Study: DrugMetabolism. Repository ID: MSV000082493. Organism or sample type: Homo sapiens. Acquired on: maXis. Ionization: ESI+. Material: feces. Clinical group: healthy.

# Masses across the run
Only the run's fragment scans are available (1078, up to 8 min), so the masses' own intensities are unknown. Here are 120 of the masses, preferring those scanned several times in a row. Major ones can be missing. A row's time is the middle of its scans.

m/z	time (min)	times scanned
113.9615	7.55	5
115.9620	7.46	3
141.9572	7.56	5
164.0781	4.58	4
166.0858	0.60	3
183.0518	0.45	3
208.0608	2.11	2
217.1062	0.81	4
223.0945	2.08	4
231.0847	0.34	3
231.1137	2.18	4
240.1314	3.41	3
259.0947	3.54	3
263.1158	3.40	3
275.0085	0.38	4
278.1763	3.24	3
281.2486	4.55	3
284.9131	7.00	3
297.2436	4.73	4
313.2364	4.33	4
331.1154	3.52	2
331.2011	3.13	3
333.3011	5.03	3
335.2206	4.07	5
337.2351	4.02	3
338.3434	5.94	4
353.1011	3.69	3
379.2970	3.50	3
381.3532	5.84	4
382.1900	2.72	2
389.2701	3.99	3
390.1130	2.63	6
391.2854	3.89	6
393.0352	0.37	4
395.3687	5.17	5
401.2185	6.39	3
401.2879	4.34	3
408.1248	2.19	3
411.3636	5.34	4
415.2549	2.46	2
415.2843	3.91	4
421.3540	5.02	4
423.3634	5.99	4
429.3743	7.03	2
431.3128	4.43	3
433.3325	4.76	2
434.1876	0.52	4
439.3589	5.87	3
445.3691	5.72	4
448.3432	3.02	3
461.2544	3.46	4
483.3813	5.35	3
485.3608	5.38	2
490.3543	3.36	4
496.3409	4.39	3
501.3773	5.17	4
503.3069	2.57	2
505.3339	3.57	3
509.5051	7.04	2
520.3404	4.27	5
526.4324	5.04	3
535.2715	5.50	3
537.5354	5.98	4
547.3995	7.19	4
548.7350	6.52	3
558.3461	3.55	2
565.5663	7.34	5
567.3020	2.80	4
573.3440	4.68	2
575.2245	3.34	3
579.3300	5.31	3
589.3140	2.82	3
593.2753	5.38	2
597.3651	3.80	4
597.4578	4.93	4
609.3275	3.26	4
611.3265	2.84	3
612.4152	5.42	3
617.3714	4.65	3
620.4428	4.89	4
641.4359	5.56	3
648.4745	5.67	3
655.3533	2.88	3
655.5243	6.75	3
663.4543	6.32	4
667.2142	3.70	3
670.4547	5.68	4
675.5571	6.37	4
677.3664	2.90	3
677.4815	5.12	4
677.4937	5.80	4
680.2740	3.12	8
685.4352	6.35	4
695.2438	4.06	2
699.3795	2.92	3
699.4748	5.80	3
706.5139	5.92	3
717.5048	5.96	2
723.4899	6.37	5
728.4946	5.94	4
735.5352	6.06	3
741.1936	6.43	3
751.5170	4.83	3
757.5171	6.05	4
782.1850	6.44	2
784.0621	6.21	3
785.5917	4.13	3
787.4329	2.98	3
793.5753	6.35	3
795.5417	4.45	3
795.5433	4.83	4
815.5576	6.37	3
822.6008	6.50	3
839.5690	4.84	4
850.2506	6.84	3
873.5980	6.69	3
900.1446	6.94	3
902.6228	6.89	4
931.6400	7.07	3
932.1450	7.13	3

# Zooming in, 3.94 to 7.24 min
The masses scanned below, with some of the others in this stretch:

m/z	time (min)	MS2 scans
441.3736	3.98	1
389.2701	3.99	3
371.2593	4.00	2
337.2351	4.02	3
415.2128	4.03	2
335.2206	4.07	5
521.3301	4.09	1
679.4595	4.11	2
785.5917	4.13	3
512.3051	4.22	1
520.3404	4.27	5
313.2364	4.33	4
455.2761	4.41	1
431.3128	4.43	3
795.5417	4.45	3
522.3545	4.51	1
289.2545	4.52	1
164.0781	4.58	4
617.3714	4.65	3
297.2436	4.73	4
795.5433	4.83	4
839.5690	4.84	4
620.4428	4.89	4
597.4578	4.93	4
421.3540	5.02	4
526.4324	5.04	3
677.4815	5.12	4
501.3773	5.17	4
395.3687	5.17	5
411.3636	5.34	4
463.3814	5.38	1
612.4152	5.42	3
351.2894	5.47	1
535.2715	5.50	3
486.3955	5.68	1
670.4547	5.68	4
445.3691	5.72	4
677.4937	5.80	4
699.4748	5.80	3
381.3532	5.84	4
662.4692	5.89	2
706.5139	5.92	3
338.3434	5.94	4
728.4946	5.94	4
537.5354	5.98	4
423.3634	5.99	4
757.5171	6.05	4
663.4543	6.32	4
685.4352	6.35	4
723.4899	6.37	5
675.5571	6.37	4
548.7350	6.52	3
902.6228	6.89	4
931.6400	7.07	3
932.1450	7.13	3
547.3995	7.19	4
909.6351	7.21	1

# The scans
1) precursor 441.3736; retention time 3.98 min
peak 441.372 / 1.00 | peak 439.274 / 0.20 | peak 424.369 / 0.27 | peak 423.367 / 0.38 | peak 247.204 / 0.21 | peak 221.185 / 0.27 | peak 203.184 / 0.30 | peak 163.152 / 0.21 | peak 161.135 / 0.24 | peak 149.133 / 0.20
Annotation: Best ion formula, uncertain: C30H49O2+.

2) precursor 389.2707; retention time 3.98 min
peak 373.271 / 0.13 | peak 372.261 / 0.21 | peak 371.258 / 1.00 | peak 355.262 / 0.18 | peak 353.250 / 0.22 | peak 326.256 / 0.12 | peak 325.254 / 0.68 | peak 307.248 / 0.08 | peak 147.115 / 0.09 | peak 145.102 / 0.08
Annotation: Tentatively 3,12-Diketocholanic acid, CC(CCC(=O)O)C1CCC2C3CCC4CC(=O)CCC4(C)C3CC(=O)C12C or a related isomer (C24H36O4, [M+H]+). Estimated probability 0.51. Likely class: Steroids and steroid derivatives.
Candidates for C24H36O4 [M+H]+, with the chance of each: 3,12-Diketocholanic acid, CC(CCC(=O)O)C1CCC2C3CCC4CC(=O)CCC4(C)C3CC(=O)C12C: 32% | 7,12-Dioxo-5beta-cholan-24-oic acid, CC(CCC(=O)O)C1CCC2C3C(=O)CC4CCCCC4(C)C3CC(=O)C12C: 5% | none of these: 63%
Assigned peaks: 145.102 = C11H13+ | 147.115 = C11H15+ | 325.254 = C23H33O+ (loss of CH2O2 + H2O) | 371.258 = C24H35O3+ (loss of H2O)

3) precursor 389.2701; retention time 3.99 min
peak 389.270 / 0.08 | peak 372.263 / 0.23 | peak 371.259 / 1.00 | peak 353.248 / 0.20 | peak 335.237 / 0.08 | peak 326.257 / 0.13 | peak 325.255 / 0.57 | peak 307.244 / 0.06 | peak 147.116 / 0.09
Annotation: Tentatively 3,12-Diketocholanic acid, CC(CCC(=O)O)C1CCC2C3CCC4CC(=O)CCC4(C)C3CC(=O)C12C or a related isomer (C24H36O4, [M+H]+). Estimated probability 0.51. Likely class: Steroids and steroid derivatives.
Candidates for C24H36O4 [M+H]+, with the chance of each: 3,12-Diketocholanic acid, CC(CCC(=O)O)C1CCC2C3CCC4CC(=O)CCC4(C)C3CC(=O)C12C: 32% | 7,12-Dioxo-5beta-cholan-24-oic acid, CC(CCC(=O)O)C1CCC2C3C(=O)CC4CCCCC4(C)C3CC(=O)C12C: 5% | none of these: 63%
Assigned peaks: 147.116 = C11H15+ | 325.255 = C23H33O+ (loss of CH2O2 + H2O) | 335.237 = C24H31O+ (loss of 3 H2O) | 353.248 = C24H33O2+ (loss of 2 H2O) | 371.259 = C24H35O3+ (loss of H2O) | 389.270 = precursor

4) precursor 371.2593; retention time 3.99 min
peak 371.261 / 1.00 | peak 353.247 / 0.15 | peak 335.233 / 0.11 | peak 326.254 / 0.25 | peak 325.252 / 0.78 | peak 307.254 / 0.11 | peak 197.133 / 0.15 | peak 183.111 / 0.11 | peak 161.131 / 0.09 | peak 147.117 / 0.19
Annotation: Elutes with scan 2, and together they fit one molecule, C24H36O4, as [M+H]+ there and [M+H-H2O]+ here. Without that clue: Neutral losses: H2O to 353.247, CH2O2 to 325.252. No formula scored well. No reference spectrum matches.

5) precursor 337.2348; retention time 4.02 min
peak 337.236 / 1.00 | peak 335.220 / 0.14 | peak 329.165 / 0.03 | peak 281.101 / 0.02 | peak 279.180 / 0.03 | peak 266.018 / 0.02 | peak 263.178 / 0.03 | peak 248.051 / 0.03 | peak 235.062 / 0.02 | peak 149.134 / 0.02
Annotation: Best ion formula, uncertain: C20H33O4+. A better scan would help confirm this.

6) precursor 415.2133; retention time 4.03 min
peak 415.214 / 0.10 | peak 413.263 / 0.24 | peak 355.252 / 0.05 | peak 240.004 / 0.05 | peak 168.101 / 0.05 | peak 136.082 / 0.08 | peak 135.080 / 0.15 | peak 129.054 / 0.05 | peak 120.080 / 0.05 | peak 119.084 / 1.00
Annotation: Likely formula C24H30O6 ([M+H]+, ion C24H31O6+). A better scan would help confirm this. Estimated probability 0.78.
Assigned peaks: 119.084 = C9H11+ | 129.054 = C6H9O3+ | 135.080 = C9H11O+ | 415.214 = precursor

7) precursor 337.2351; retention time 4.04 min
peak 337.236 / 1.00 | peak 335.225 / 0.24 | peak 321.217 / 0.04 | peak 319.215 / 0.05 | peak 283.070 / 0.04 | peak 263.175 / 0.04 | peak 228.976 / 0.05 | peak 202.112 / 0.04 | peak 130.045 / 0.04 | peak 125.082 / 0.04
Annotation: Best ion formula, uncertain: C20H33O4+. A better scan would help confirm this.

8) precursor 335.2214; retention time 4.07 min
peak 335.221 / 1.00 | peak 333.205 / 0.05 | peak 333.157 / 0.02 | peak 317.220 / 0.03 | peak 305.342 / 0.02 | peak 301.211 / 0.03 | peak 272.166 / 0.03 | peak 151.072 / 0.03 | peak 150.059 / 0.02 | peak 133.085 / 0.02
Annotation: Best ion formula, uncertain: C18H32NaO4+. A better scan would help confirm this.

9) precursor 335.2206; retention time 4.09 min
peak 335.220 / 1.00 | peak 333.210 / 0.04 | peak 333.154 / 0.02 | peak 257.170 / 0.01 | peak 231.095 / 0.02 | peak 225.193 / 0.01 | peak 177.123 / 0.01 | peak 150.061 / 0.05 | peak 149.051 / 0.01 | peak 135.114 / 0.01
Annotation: Best ion formula, uncertain: C18H32NaO4+. A better scan would help confirm this.

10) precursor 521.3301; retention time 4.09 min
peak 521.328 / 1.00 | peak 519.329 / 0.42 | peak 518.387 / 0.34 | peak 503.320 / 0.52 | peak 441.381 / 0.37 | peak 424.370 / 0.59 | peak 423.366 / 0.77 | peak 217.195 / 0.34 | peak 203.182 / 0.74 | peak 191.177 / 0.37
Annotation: Best ion formula, uncertain: C30H49O5S+. Estimated probability 0.53.
Assigned peaks: 191.177 = C14H23+ | 203.182 = C12H27S+ | 217.195 = C16H25+ | 503.320 = C30H47O4S+ (loss of H2O) | 521.328 = precursor

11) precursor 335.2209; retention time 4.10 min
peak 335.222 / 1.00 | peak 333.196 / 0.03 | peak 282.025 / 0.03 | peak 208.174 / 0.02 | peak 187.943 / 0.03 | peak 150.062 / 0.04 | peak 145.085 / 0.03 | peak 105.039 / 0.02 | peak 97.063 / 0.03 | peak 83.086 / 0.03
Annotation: Best ion formula, uncertain: C20H31O4+.

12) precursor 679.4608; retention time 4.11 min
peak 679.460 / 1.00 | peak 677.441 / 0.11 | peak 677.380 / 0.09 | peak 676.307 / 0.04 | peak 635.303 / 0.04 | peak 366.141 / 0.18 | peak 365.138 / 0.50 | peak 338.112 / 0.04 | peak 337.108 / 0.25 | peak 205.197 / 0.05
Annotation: Best ion formula, uncertain: C33H68NaO12+. Another ion of the same compound would help confirm this.

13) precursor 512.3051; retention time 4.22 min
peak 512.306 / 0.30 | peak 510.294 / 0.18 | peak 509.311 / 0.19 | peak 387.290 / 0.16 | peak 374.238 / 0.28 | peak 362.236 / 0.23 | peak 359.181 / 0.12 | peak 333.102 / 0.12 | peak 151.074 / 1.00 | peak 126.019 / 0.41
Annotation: Best ion formula, uncertain: C27H46NO6S+. Estimated probability 0.54.
Assigned peaks: 126.019 = C5H4NO3+ | 151.074 = C9H11O2+ | 362.236 = C18H36NO4S+ (loss of C9H10O2) | 374.238 = C19H36NO4S+ (loss of C8H10O2) | 512.306 = precursor

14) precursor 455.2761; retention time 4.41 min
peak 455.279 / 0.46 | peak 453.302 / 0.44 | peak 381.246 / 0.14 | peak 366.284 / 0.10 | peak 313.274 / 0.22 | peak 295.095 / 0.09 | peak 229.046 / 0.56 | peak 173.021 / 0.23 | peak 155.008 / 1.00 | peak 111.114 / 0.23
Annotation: No formula scored well. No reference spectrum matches.

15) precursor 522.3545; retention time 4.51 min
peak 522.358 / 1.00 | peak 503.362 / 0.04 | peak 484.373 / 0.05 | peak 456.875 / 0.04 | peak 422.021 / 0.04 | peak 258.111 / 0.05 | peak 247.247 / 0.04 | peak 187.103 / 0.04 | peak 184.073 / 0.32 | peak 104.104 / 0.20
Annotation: Ion formula C26H53NO7P+; adduct and structure open.

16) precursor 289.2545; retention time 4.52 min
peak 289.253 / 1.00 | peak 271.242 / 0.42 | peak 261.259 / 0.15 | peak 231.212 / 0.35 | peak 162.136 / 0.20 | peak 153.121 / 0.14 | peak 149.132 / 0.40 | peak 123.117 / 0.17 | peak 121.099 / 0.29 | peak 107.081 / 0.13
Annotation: Best ion formula, uncertain: C20H33O+. Estimated probability 0.88.
Assigned peaks: 121.099 = C9H13+ (loss of C11H20O) | 123.117 = C9H15+ (loss of C11H18O) | 149.132 = C11H17+ (loss of C9H16O) | 231.212 = C17H27+ (loss of C3H6O) | 261.259 = C19H33+ (loss of CO) | 271.242 = C20H31+ (loss of H2O) | 289.253 = precursor

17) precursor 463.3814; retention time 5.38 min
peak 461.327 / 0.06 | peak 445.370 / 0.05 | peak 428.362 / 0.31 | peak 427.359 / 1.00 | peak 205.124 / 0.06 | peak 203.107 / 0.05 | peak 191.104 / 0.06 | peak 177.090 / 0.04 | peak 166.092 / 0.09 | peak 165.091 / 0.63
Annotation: Tentatively Cc1c(C)c2c(c(C)c1O)CCC(C)(CCCC(C)CCCC(C)(O)CCCC(C)(C)O)O2 or a related isomer (C29H50O4, [M+H]+). Estimated probability 0.51. Likely class: Prenol lipids.
Candidates for C29H50O4 [M+H]+, with the chance of each: Cc1c(C)c2c(c(C)c1O)CCC(C)(CCCC(C)CCCC(C)(O)CCCC(C)(C)O)O2: 37% | CC1=C(C)C(=O)C(CCC(C)(O)CCCC(C)CCCC(C)CCCC(C)(C)O)=C(C)C1=O: 10% | Cc1c(C)c2c(c(C)c1O)CCC(C)(CCCC(C)CC(O)CC(C)CCCC(C)(C)O)O2: 9% | Cc1c(C)c2c(c(C)c1O)CC(O)C(C)(CCCC(C)CCCC(C)CCCC(C)CO)O2 (in silico): 4% | none of these: 40%
Assigned peaks: 165.091 = C10H13O2+ | 177.090 = C11H13O2+ | 191.104 = C12H15O2+ | 203.107 = C13H15O2+ | 205.124 = C13H17O2+ | 427.359 = C29H47O2+ (loss of 2 H2O) | 445.370 = C29H49O3+ (loss of H2O)

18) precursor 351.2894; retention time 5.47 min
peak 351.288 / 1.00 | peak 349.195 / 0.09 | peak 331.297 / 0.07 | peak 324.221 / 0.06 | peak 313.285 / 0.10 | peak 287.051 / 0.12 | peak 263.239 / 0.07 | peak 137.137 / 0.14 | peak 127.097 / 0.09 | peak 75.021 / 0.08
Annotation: Ion formula C20H40NaO3+; adduct and structure open. Another ion of the same compound would help confirm this.

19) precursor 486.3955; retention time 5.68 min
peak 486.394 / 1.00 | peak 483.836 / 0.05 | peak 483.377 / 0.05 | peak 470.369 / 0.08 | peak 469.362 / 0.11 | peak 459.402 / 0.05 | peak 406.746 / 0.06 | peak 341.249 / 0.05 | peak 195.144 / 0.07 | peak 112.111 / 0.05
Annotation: Best ion formula, uncertain: C31H52NO3+. Another ion of the same compound would help confirm this.

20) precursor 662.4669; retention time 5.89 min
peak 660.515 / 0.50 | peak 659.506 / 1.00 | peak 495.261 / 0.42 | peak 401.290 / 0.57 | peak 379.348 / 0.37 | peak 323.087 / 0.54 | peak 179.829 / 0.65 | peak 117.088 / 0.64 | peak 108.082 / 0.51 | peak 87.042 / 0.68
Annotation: Fragments with one fitting formula: 108.082 C7H10N+, 87.042 C4H7O2+. No formula scored well. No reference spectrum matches.

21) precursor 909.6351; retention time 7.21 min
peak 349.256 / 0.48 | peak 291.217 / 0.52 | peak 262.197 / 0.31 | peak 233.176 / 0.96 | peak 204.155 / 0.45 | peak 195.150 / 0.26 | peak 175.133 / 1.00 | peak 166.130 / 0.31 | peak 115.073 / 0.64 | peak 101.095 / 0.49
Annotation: No formula scored well. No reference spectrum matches.

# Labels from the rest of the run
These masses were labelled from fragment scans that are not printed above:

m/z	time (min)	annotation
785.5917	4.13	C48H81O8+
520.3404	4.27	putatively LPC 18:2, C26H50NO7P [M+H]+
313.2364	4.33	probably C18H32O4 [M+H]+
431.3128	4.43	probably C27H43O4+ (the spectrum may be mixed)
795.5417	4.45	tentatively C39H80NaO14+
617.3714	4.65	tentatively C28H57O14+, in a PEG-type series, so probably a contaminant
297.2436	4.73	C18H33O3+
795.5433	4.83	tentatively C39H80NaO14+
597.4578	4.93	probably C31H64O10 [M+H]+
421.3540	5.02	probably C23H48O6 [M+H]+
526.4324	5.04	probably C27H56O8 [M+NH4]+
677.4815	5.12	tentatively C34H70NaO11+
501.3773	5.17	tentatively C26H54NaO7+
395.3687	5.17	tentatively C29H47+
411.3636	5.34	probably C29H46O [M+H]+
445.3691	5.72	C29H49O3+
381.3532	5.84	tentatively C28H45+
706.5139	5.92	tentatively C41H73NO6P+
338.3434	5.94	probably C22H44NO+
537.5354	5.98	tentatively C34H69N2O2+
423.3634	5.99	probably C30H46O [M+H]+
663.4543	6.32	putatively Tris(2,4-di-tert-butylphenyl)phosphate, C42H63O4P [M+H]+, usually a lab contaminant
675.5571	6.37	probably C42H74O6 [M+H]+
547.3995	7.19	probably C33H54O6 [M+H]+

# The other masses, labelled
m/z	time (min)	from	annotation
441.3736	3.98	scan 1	tentatively C30H49O2+
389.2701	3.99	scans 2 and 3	tentatively 3,12-Diketocholanic acid or an isomer, C24H36O4 [M+H]+
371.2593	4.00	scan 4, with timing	probably [M+H-H2O]+ of the molecule that gives 389.2701 (tentatively 3,12-Diketocholanic acid or an isomer)
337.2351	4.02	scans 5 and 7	tentatively C20H33O4+
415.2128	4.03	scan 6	probably C24H30O6 [M+H]+
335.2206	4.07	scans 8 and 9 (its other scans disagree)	tentatively C18H32NaO4+
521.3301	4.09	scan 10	tentatively C30H49O5S+
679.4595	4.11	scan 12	tentatively C33H68NaO12+
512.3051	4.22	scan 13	tentatively C27H46NO6S+
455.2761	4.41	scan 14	unknown
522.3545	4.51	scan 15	probably C26H53NO7P+
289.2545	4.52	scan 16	tentatively C20H33O+
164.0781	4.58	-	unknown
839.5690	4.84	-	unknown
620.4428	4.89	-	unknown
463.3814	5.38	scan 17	tentatively Cc1c(C)c2c(c(C)c1O)CCC(C)(CCCC(C)CCCC(C)(O)CCCC(C)(C)O)O2 or an isomer, C29H50O4 [M+H]+
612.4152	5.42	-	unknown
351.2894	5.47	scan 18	probably C20H40NaO3+
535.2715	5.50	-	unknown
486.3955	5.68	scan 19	tentatively C31H52NO3+
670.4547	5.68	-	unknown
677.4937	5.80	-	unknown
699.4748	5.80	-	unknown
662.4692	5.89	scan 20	unknown
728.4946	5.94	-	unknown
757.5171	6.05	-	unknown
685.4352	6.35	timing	probably [M+Na]+ of the molecule that gives 663.4543 (putatively Tris(2,4-di-tert-butylphenyl)phosphate), usually a lab contaminant
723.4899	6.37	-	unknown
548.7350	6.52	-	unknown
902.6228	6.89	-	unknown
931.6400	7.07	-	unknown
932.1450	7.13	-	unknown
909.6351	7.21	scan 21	unknown

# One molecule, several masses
- At 3.99 min, 2 masses probably come from one molecule, tentatively 3,12-Diketocholanic acid or an isomer (C24H36O4): 389.2701 [M+H]+ and 371.2593 [M+H-H2O]+.
- At 6.32 min, 2 masses probably come from one molecule, putatively Tris(2,4-di-tert-butylphenyl)phosphate (C42H63O4P), usually a lab contaminant: 663.4543 [M+H]+ and 685.4352 [M+Na]+.